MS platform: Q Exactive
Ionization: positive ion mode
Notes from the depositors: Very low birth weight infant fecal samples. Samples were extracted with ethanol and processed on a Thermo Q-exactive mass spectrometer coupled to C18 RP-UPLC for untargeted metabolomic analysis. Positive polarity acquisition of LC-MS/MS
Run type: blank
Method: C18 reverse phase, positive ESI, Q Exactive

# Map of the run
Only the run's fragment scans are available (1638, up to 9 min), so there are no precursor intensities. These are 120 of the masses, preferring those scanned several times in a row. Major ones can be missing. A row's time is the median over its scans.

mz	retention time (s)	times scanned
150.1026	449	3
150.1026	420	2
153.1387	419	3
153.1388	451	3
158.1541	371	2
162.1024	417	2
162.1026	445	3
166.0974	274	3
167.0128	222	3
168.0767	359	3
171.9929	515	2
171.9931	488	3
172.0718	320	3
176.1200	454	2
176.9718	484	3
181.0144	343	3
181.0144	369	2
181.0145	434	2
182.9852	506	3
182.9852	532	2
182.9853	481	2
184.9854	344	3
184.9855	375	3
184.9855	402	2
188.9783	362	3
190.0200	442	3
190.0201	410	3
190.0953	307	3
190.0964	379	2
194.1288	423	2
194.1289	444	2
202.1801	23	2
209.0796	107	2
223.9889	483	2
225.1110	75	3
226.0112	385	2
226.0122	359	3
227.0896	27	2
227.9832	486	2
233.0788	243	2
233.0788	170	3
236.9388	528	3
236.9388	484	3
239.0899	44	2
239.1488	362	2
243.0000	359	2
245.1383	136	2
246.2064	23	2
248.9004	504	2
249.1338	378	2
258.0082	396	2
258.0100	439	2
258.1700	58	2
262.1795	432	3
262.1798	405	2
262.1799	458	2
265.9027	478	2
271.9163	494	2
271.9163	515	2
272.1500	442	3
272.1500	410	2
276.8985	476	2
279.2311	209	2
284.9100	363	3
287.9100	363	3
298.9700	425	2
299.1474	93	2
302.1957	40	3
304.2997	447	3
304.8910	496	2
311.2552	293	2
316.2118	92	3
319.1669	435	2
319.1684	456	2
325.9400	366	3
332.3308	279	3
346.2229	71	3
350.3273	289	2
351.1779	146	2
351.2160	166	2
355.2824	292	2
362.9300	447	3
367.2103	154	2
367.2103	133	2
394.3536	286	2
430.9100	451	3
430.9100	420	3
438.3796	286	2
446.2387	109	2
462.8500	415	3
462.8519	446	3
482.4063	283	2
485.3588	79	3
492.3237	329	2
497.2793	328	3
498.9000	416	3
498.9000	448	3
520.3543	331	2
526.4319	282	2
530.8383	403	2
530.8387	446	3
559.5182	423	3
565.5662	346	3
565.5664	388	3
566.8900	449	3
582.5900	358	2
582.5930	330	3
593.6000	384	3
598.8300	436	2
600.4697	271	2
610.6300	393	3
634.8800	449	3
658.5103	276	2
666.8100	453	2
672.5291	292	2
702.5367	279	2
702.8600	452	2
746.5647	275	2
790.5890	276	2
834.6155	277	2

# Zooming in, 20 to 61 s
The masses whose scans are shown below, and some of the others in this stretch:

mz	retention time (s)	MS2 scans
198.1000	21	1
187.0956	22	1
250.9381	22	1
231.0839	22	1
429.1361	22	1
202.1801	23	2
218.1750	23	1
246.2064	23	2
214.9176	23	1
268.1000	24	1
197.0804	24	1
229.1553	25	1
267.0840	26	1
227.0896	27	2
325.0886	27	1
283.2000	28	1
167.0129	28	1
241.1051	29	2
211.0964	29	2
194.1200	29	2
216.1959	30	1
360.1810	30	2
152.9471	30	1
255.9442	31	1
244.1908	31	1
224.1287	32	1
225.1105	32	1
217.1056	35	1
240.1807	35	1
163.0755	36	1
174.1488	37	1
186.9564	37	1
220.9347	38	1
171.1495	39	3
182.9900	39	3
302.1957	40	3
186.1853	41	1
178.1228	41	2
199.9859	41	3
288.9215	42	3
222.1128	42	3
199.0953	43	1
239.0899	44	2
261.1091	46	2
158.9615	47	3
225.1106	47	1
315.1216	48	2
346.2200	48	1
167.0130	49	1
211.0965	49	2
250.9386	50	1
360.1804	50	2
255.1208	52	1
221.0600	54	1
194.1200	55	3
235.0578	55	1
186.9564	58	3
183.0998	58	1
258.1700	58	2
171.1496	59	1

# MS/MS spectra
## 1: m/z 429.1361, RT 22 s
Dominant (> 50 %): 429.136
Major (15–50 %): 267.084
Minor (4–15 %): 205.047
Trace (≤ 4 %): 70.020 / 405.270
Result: C17H26NaO11+; most likely C17H26O11 as [M+Na]+. No structure assigned.
Peak assignments:
  m/z 205.047 C9H10NaO4+
  m/z 267.084 C11H16NaO6+ loss of C6H10O5
  m/z 429.136 precursor

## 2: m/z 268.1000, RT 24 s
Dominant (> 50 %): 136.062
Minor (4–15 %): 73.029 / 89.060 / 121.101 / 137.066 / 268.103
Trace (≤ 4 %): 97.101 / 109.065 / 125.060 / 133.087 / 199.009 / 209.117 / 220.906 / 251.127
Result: By mass alone: 89.060 C4H9O2+, 73.029 C3H5O2+.

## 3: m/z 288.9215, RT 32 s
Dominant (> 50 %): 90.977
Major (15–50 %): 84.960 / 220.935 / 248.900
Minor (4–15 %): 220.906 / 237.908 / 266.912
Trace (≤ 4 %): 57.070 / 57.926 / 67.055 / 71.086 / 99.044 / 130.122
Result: Likely inorganic or metal-containing ion.

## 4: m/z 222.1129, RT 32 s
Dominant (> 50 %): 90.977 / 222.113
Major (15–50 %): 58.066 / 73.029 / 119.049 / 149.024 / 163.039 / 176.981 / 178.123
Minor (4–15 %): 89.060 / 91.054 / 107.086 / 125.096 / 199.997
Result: Tentative composition C12H16NO3+.
Peak assignments:
  m/z 58.066 C3H8N+ loss of C9H8O3
  m/z 73.029 C3H5O2+ loss of C9H11NO
  m/z 91.054 C7H7+ loss of C5H9NO3
  m/z 107.086 C8H11+ loss of C4H5NO3
  m/z 119.049 C8H7O+ loss of C4H9NO2
  m/z 125.096 C8H13O+ loss of C4H3NO2
  m/z 149.024 C8H5O3+ loss of C4H11N
  m/z 163.039 C9H7O3+ loss of C3H9N
  m/z 178.123 C11H16NO+ loss of CO2
  m/z 222.113 precursor

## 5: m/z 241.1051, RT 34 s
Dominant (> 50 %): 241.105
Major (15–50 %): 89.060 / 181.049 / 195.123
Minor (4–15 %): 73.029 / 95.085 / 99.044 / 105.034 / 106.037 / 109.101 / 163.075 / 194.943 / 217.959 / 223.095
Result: Tentative composition C10H18NaO5+. This ion alone may not settle the call.
Peak assignments:
  m/z 73.029 C3H5O2+ loss of C7H13NaO3
  m/z 89.060 C4H9O2+ loss of C6H9NaO3
  m/z 95.085 C7H11+ loss of C3H7NaO5
  m/z 99.044 C5H7O2+ loss of C5H11NaO3
  m/z 105.034 C7H5O+
  m/z 109.101 C8H13+ loss of C2H5NaO5
  m/z 163.075 C10H11O2+
  m/z 223.095 C10H16NaO4+ loss of H2O
  m/z 241.105 precursor

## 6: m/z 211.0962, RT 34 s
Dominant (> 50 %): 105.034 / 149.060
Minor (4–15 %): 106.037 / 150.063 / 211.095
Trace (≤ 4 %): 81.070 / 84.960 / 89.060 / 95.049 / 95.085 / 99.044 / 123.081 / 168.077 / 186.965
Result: [M+H]+ of C11H14O4; a weak lead is 2-(2-Hydroxyethoxy)ethyl benzoate, O=C(OCCOCCO)c1ccccc1 or something close to it.
Peak assignments:
  m/z 105.034 C7H5O+ loss of C4H10O3
  m/z 149.060 C9H9O2+ loss of C2H6O2
  m/z 211.095 precursor
Possible structures for C11H14O4 [M+H]+ (probability):
  2-(2-Hydroxyethoxy)ethyl benzoate, O=C(OCCOCCO)c1ccccc1 0.44
  not listed 0.56

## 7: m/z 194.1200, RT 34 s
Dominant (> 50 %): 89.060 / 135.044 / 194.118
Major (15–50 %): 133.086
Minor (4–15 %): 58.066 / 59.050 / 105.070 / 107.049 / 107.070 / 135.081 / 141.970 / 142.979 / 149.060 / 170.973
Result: C11H16NO2+; most likely C11H15NO2 as [M+H]+. No structure assigned.
Peak assignments:
  m/z 58.066 C3H8N+ loss of C8H8O2
  m/z 59.050 C3H7O+ loss of C8H9NO
  m/z 105.070 C8H9+ loss of C3H7NO2
  m/z 107.049 C7H7O+ loss of C4H9NO
  m/z 135.044 C8H7O2+ loss of C3H9N
  m/z 135.081 C9H11O+ loss of C2H5NO
  m/z 149.060 C9H9O2+ loss of C2H7N
  m/z 194.118 precursor

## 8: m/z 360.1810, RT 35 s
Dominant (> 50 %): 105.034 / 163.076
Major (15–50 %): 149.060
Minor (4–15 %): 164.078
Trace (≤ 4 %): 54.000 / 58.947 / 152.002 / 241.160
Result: [M+NH4]+ of C20H22O5; best candidate, uncertain: Di(propylene glycol) dibenzoate, CC(COCC(C)OC(=O)c1ccccc1)OC(=O)c1ccccc1. Likely class: Benzene and substituted derivatives.
Peak assignments:
  m/z 105.034 C7H5O+
  m/z 149.060 C9H9O2+
  m/z 163.076 C10H11O2+ loss of C10H15NO3
Possible structures for C20H22O5 [M+NH4]+ (probability):
  Di(propylene glycol) dibenzoate, CC(COCC(C)OC(=O)c1ccccc1)OC(=O)c1ccccc1 0.62
  2-(2-benzoyloxypropoxy)propyl benzoate, CC(COC(=O)c1ccccc1)OCC(C)OC(=O)c1ccccc1 0.14
  2-(1-benzoyloxypropan-2-yloxy)propyl benzoate, CC(COC(=O)c1ccccc1)OC(C)COC(=O)c1ccccc1 0.06
  3-(3-benzoyloxypropoxy)propyl benzoate, O=C(OCCCOCCCOC(=O)c1ccccc1)c1ccccc1 0.04
  not listed 0.14

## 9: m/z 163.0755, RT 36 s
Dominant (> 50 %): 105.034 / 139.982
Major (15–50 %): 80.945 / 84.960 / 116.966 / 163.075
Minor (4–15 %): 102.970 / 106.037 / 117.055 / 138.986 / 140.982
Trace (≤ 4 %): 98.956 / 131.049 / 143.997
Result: Composition C10H11O2+; not identified further. May be an in-source fragment. Some main peaks are unassigned, so the spectrum may be mixed.

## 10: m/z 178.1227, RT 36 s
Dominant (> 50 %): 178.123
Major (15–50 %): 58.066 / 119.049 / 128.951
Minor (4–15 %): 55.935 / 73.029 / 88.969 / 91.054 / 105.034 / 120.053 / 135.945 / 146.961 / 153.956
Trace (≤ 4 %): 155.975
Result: C11H16NO+; most likely C11H16NO as [M]+. No structure assigned.
Peak assignments:
  m/z 58.066 C3H8N+ loss of C8H8O
  m/z 91.054 C7H7+ loss of C4H9NO
  m/z 105.034 C7H5O+ loss of C4H11N
  m/z 119.049 C8H7O+ loss of C3H9N
  m/z 178.123 precursor
Possible structures for C11H16NO [M]+ (probability):
  trimethyl(phenacyl)azanium, C[N+](C)(C)CC(=O)c1ccccc1 0.52
  not listed 0.48

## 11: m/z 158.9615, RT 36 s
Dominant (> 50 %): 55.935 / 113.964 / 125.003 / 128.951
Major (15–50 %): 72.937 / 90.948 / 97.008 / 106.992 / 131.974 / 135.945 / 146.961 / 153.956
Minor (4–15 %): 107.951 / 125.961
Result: Likely salt cluster ion.

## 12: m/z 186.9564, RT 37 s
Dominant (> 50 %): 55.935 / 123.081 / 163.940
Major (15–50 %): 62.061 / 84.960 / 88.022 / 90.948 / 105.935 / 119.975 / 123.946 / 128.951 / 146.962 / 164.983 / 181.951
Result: Likely inorganic or metal-containing ion.

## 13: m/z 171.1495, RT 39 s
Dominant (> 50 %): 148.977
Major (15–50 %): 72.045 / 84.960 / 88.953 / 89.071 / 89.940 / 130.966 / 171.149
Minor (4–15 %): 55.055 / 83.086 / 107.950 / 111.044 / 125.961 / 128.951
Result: Tentative composition C9H19N2O+. Some main peaks are unassigned, so the spectrum may be mixed.

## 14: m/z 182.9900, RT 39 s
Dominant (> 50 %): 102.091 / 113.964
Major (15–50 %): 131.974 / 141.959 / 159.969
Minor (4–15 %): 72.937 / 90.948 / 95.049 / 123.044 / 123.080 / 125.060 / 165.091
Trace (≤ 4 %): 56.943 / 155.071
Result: Likely inorganic or metal-containing ion. A better scan would help confirm this.

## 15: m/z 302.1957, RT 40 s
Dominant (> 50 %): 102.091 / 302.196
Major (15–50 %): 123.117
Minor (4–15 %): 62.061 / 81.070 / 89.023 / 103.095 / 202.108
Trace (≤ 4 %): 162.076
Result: [M+H]+ of C15H27NO5; a weak lead is CC1(C)CC(OC(=O)CCC(=O)O)CC(C)(C)N1CCO or something close to it.
Peak assignments:
  m/z 62.061 C2H8NO+
  m/z 81.070 C6H9+
  m/z 89.023 C3H5O3+
  m/z 102.091 C5H12NO+
  m/z 123.117 C9H15+ loss of C6H13NO5
  m/z 202.108 C9H16NO4+ loss of C6H12O
  m/z 302.196 precursor

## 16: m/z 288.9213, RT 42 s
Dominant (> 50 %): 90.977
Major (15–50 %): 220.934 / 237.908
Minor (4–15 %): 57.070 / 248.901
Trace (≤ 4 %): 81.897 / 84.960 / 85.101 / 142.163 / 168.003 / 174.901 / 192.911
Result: Likely inorganic or metal-containing ion.

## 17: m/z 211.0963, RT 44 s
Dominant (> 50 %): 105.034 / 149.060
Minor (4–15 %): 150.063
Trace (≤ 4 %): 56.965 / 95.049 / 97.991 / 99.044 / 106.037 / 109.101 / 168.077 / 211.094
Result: [M+H]+ of C11H14O4; a weak lead is 2-(2-Hydroxyethoxy)ethyl benzoate, O=C(OCCOCCO)c1ccccc1 or something close to it. Likely class: Benzene and substituted derivatives.
Peak assignments:
  m/z 105.034 C7H5O+ loss of C4H10O3
  m/z 149.060 C9H9O2+ loss of C2H6O2
  m/z 211.094 precursor
Possible structures for C11H14O4 [M+H]+ (probability):
  2-(2-Hydroxyethoxy)ethyl benzoate, O=C(OCCOCCO)c1ccccc1 0.44
  not listed 0.56

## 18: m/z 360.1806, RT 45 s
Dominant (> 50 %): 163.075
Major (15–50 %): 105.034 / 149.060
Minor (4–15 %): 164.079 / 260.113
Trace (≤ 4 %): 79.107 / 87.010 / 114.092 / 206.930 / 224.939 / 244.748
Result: C20H26NO5+; most likely C20H22O5 as [M+NH4]+. No structure assigned. Likely class: Benzene and substituted derivatives.
Peak assignments:
  m/z 105.034 C7H5O+
  m/z 149.060 C9H9O2+
  m/z 163.075 C10H11O2+ loss of C10H15NO3
Possible structures for C20H22O5 [M+NH4]+ (probability):
  Di(propylene glycol) dibenzoate, CC(COCC(C)OC(=O)c1ccccc1)OC(=O)c1ccccc1 0.17
  2-(2-benzoyloxypropoxy)propyl benzoate, CC(COC(=O)c1ccccc1)OCC(C)OC(=O)c1ccccc1 0.12
  3-(3-benzoyloxypropoxy)propyl benzoate, O=C(OCCCOCCCOC(=O)c1ccccc1)c1ccccc1 0.09
  2-(1-benzoyloxypropan-2-yloxy)propyl benzoate, CC(COC(=O)c1ccccc1)OC(C)COC(=O)c1ccccc1 0.06
  1-(1-benzoyloxypropoxy)propyl benzoate, CCC(OC(=O)c1ccccc1)OC(CC)OC(=O)c1ccccc1 0.04
  not listed 0.52

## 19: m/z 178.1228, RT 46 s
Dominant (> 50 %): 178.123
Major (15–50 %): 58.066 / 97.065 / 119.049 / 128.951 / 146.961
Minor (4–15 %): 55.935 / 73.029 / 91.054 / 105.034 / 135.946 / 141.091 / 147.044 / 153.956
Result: C11H16NO+; most likely C11H16NO as [M]+. No structure assigned.

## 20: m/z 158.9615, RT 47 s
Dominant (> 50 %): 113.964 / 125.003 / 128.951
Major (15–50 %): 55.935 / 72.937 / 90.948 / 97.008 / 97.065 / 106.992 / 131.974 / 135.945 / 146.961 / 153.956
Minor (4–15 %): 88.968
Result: Likely salt cluster ion.

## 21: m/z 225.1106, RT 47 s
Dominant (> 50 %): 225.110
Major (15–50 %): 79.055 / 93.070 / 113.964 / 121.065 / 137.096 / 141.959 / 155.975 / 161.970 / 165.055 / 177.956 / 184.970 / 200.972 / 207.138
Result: Tentative composition C10H18NaO4+. A better scan would help confirm this.

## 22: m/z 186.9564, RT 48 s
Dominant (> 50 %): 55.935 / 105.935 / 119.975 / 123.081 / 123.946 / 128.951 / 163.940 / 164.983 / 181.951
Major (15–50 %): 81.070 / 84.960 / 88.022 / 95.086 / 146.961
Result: Likely inorganic or metal-containing ion.

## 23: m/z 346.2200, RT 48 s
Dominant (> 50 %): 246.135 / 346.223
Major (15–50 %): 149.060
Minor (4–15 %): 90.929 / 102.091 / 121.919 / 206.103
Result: Tentative composition C17H32NO6+. A better scan would help confirm this.
Peak assignments:
  m/z 102.091 C5H12NO+
  m/z 149.060 C9H9O2+
  m/z 206.103 C8H16NO5+ loss of C9H16O
  m/z 246.135 C11H20NO5+ loss of C6H12O
  m/z 346.223 precursor
Possible structures for C17H31NO6 [M+H]+ (probability):
  CC1(C)CC(O)CC(C)(C)N1CCOC(=O)CCC(=O)OCCO (in silico) 0.07
  COC(=O)CC(OCCN1C(C)(C)CC(O)CC1(C)C)C(=O)OC 0.05
  not listed 0.88

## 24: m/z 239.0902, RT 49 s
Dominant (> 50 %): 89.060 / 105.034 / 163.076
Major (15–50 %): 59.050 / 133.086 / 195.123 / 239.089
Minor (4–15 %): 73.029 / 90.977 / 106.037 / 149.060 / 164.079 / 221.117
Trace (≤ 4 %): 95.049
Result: Tentative composition C10H16NaO5+. A better scan would help confirm this.
Peak assignments:
  m/z 59.050 C3H7O+ loss of C7H9NaO4
  m/z 73.029 C3H5O2+ loss of C7H11NaO3
  m/z 89.060 C4H9O2+ loss of C6H7NaO3
  m/z 105.034 C7H5O+
  m/z 133.086 C6H13O3+ loss of C4H3NaO2
  m/z 149.060 C9H9O2+
  m/z 163.076 C10H11O2+
  m/z 239.089 precursor

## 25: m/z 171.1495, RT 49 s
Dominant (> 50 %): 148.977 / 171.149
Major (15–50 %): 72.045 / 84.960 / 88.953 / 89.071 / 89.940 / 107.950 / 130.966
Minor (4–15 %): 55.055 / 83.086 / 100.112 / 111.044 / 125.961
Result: Tentative composition C9H19N2O+. Some main peaks are unassigned, so the spectrum may be mixed.

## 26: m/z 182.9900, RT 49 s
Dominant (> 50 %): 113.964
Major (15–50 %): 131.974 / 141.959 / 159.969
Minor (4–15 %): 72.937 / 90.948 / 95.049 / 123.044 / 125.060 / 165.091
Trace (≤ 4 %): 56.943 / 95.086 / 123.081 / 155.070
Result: Likely inorganic or metal-containing ion. A better scan would help confirm this.

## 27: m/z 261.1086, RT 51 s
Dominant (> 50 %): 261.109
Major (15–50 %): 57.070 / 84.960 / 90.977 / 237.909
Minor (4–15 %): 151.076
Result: Likely inorganic or metal-containing ion. A better scan would help confirm this.

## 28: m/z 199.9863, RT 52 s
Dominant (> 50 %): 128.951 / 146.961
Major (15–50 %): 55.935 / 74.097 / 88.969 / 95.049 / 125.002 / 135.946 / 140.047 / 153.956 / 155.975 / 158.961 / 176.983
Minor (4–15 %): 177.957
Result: Likely iron adduct ion: FeC5H8N2O3+.

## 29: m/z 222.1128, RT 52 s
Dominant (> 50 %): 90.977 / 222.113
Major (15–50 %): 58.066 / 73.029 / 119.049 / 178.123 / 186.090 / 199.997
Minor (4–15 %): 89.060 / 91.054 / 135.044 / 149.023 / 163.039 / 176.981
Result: Tentative composition C12H16NO3+.
Peak assignments:
  m/z 58.066 C3H8N+ loss of C9H8O3
  m/z 73.029 C3H5O2+ loss of C9H11NO
  m/z 91.054 C7H7+ loss of C5H9NO3
  m/z 119.049 C8H7O+ loss of C4H9NO2
  m/z 135.044 C8H7O2+ loss of C4H9NO
  m/z 149.023 C8H5O3+ loss of C4H11N
  m/z 163.039 C9H7O3+ loss of C3H9N
  m/z 178.123 C11H16NO+ loss of CO2
  m/z 222.113 precursor

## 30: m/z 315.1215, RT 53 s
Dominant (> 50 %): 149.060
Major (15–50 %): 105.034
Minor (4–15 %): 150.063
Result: Likely Diethylene glycol dibenzoate, O=C(OCCOCCOC(=O)c1ccccc1)c1ccccc1 (C18H18O5, [M+H]+).
Peak assignments:
  m/z 105.034 C7H5O+ benzoyl
  m/z 149.060 C9H9O2+ loss of C9H10O3
Possible structures for C18H18O5 [M+H]+ (probability):
  Diethylene glycol dibenzoate, O=C(OCCOCCOC(=O)c1ccccc1)c1ccccc1 0.84
  not listed 0.16

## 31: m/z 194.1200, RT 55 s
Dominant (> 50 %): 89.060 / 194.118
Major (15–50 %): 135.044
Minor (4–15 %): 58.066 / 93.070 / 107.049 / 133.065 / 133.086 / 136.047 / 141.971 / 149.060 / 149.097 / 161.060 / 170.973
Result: C11H16NO2+; most likely C11H15NO2 as [M+H]+. No structure assigned.
Peak assignments:
  m/z 58.066 C3H8N+ loss of C8H8O2
  m/z 93.070 C7H9+ loss of C4H7NO2
  m/z 107.049 C7H7O+ loss of C4H9NO
  m/z 133.065 C9H9O+ loss of C2H7NO
  m/z 135.044 C8H7O2+ loss of C3H9N
  m/z 149.060 C9H9O2+ loss of C2H7N
  m/z 149.097 C10H13O+ loss of CH3NO
  m/z 194.118 precursor

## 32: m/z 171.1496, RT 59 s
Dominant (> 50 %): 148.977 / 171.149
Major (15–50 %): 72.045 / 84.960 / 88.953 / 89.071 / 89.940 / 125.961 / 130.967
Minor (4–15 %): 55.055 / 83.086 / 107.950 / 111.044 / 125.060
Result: Tentative composition C9H19N2O+. Some main peaks are unassigned, so the spectrum may be mixed.

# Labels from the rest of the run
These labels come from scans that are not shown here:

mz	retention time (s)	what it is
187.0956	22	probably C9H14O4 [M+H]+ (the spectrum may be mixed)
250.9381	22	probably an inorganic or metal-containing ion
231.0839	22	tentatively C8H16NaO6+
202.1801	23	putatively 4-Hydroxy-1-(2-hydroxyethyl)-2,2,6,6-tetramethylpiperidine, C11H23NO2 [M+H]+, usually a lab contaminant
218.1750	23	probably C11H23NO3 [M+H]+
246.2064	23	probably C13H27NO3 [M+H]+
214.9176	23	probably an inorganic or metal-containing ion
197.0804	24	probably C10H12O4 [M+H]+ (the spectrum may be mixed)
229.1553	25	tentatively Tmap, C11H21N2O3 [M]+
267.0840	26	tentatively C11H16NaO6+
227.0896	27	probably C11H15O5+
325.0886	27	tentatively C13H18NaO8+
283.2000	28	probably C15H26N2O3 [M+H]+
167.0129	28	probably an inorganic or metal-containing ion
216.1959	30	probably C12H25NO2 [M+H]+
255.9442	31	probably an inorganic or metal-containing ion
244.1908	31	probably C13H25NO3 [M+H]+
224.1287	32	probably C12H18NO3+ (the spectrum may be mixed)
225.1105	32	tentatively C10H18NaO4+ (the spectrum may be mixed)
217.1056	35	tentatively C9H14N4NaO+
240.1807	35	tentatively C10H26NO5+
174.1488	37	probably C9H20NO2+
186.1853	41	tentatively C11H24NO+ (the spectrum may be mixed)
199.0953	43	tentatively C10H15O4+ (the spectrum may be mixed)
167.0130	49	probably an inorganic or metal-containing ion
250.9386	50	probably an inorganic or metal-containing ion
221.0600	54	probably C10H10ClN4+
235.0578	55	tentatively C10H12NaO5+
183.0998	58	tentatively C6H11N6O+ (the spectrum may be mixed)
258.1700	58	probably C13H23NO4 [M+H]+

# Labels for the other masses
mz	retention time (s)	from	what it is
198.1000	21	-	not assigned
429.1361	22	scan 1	probably C17H26O11 [M+Na]+
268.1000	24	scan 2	not assigned
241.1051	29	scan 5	tentatively C10H18NaO5+
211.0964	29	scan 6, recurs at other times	tentatively 2-(2-Hydroxyethoxy)ethyl benzoate or an isomer, C11H14O4 [M+H]+, usually a lab contaminant (perhaps background, or a peak's tail)
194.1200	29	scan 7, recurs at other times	probably C11H15NO2 [M+H]+ (perhaps background, or a peak's tail)
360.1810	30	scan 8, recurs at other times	tentatively Di(propylene glycol) dibenzoate, C20H22O5 [M+NH4]+, usually a lab contaminant (perhaps background, or a peak's tail)
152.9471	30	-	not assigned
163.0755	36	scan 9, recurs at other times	probably C10H11O2+ (the spectrum may be mixed) (perhaps background, or a peak's tail)
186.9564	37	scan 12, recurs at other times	probably an inorganic or metal-containing ion (perhaps background, or a peak's tail)
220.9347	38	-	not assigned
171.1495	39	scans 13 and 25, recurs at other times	tentatively C9H19N2O+ (the spectrum may be mixed) (perhaps background, or a peak's tail)
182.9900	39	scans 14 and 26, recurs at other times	probably an inorganic or metal-containing ion (perhaps background, or a peak's tail)
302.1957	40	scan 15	tentatively CC1(C)CC(OC(=O)CCC(=O)O)CC(C)(C)N1CCO or an isomer, C15H27NO5 [M+H]+, usually a lab contaminant
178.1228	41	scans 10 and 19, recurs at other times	probably C11H16NO [M]+ (perhaps background, or a peak's tail)
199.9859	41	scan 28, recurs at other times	probably an iron adduct ion (perhaps background, or a peak's tail)
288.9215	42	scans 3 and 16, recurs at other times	probably an inorganic or metal-containing ion (perhaps background, or a peak's tail)
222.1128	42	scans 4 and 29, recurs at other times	tentatively C12H16NO3+ (perhaps background, or a peak's tail)
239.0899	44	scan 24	tentatively C10H16NaO5+
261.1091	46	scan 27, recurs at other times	probably an inorganic or metal-containing ion (perhaps background, or a peak's tail)
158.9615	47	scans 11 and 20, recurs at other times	probably a salt cluster ion (perhaps background, or a peak's tail)
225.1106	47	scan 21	tentatively C10H18NaO4+
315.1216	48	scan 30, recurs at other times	likely Diethylene glycol dibenzoate, C18H18O5 [M+H]+, usually a lab contaminant (perhaps background, or a peak's tail)
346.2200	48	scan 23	tentatively C17H32NO6+
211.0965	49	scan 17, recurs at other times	tentatively 2-(2-Hydroxyethoxy)ethyl benzoate or an isomer, C11H14O4 [M+H]+, usually a lab contaminant (perhaps background, or a peak's tail)
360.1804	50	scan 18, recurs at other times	probably C20H22O5 [M+NH4]+ (perhaps background, or a peak's tail)
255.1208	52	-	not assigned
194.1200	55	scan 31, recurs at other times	probably C11H15NO2 [M+H]+ (perhaps background, or a peak's tail)
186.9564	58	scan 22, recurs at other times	probably an inorganic or metal-containing ion (perhaps background, or a peak's tail)
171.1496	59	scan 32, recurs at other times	tentatively C9H19N2O+ (the spectrum may be mixed) (perhaps background, or a peak's tail)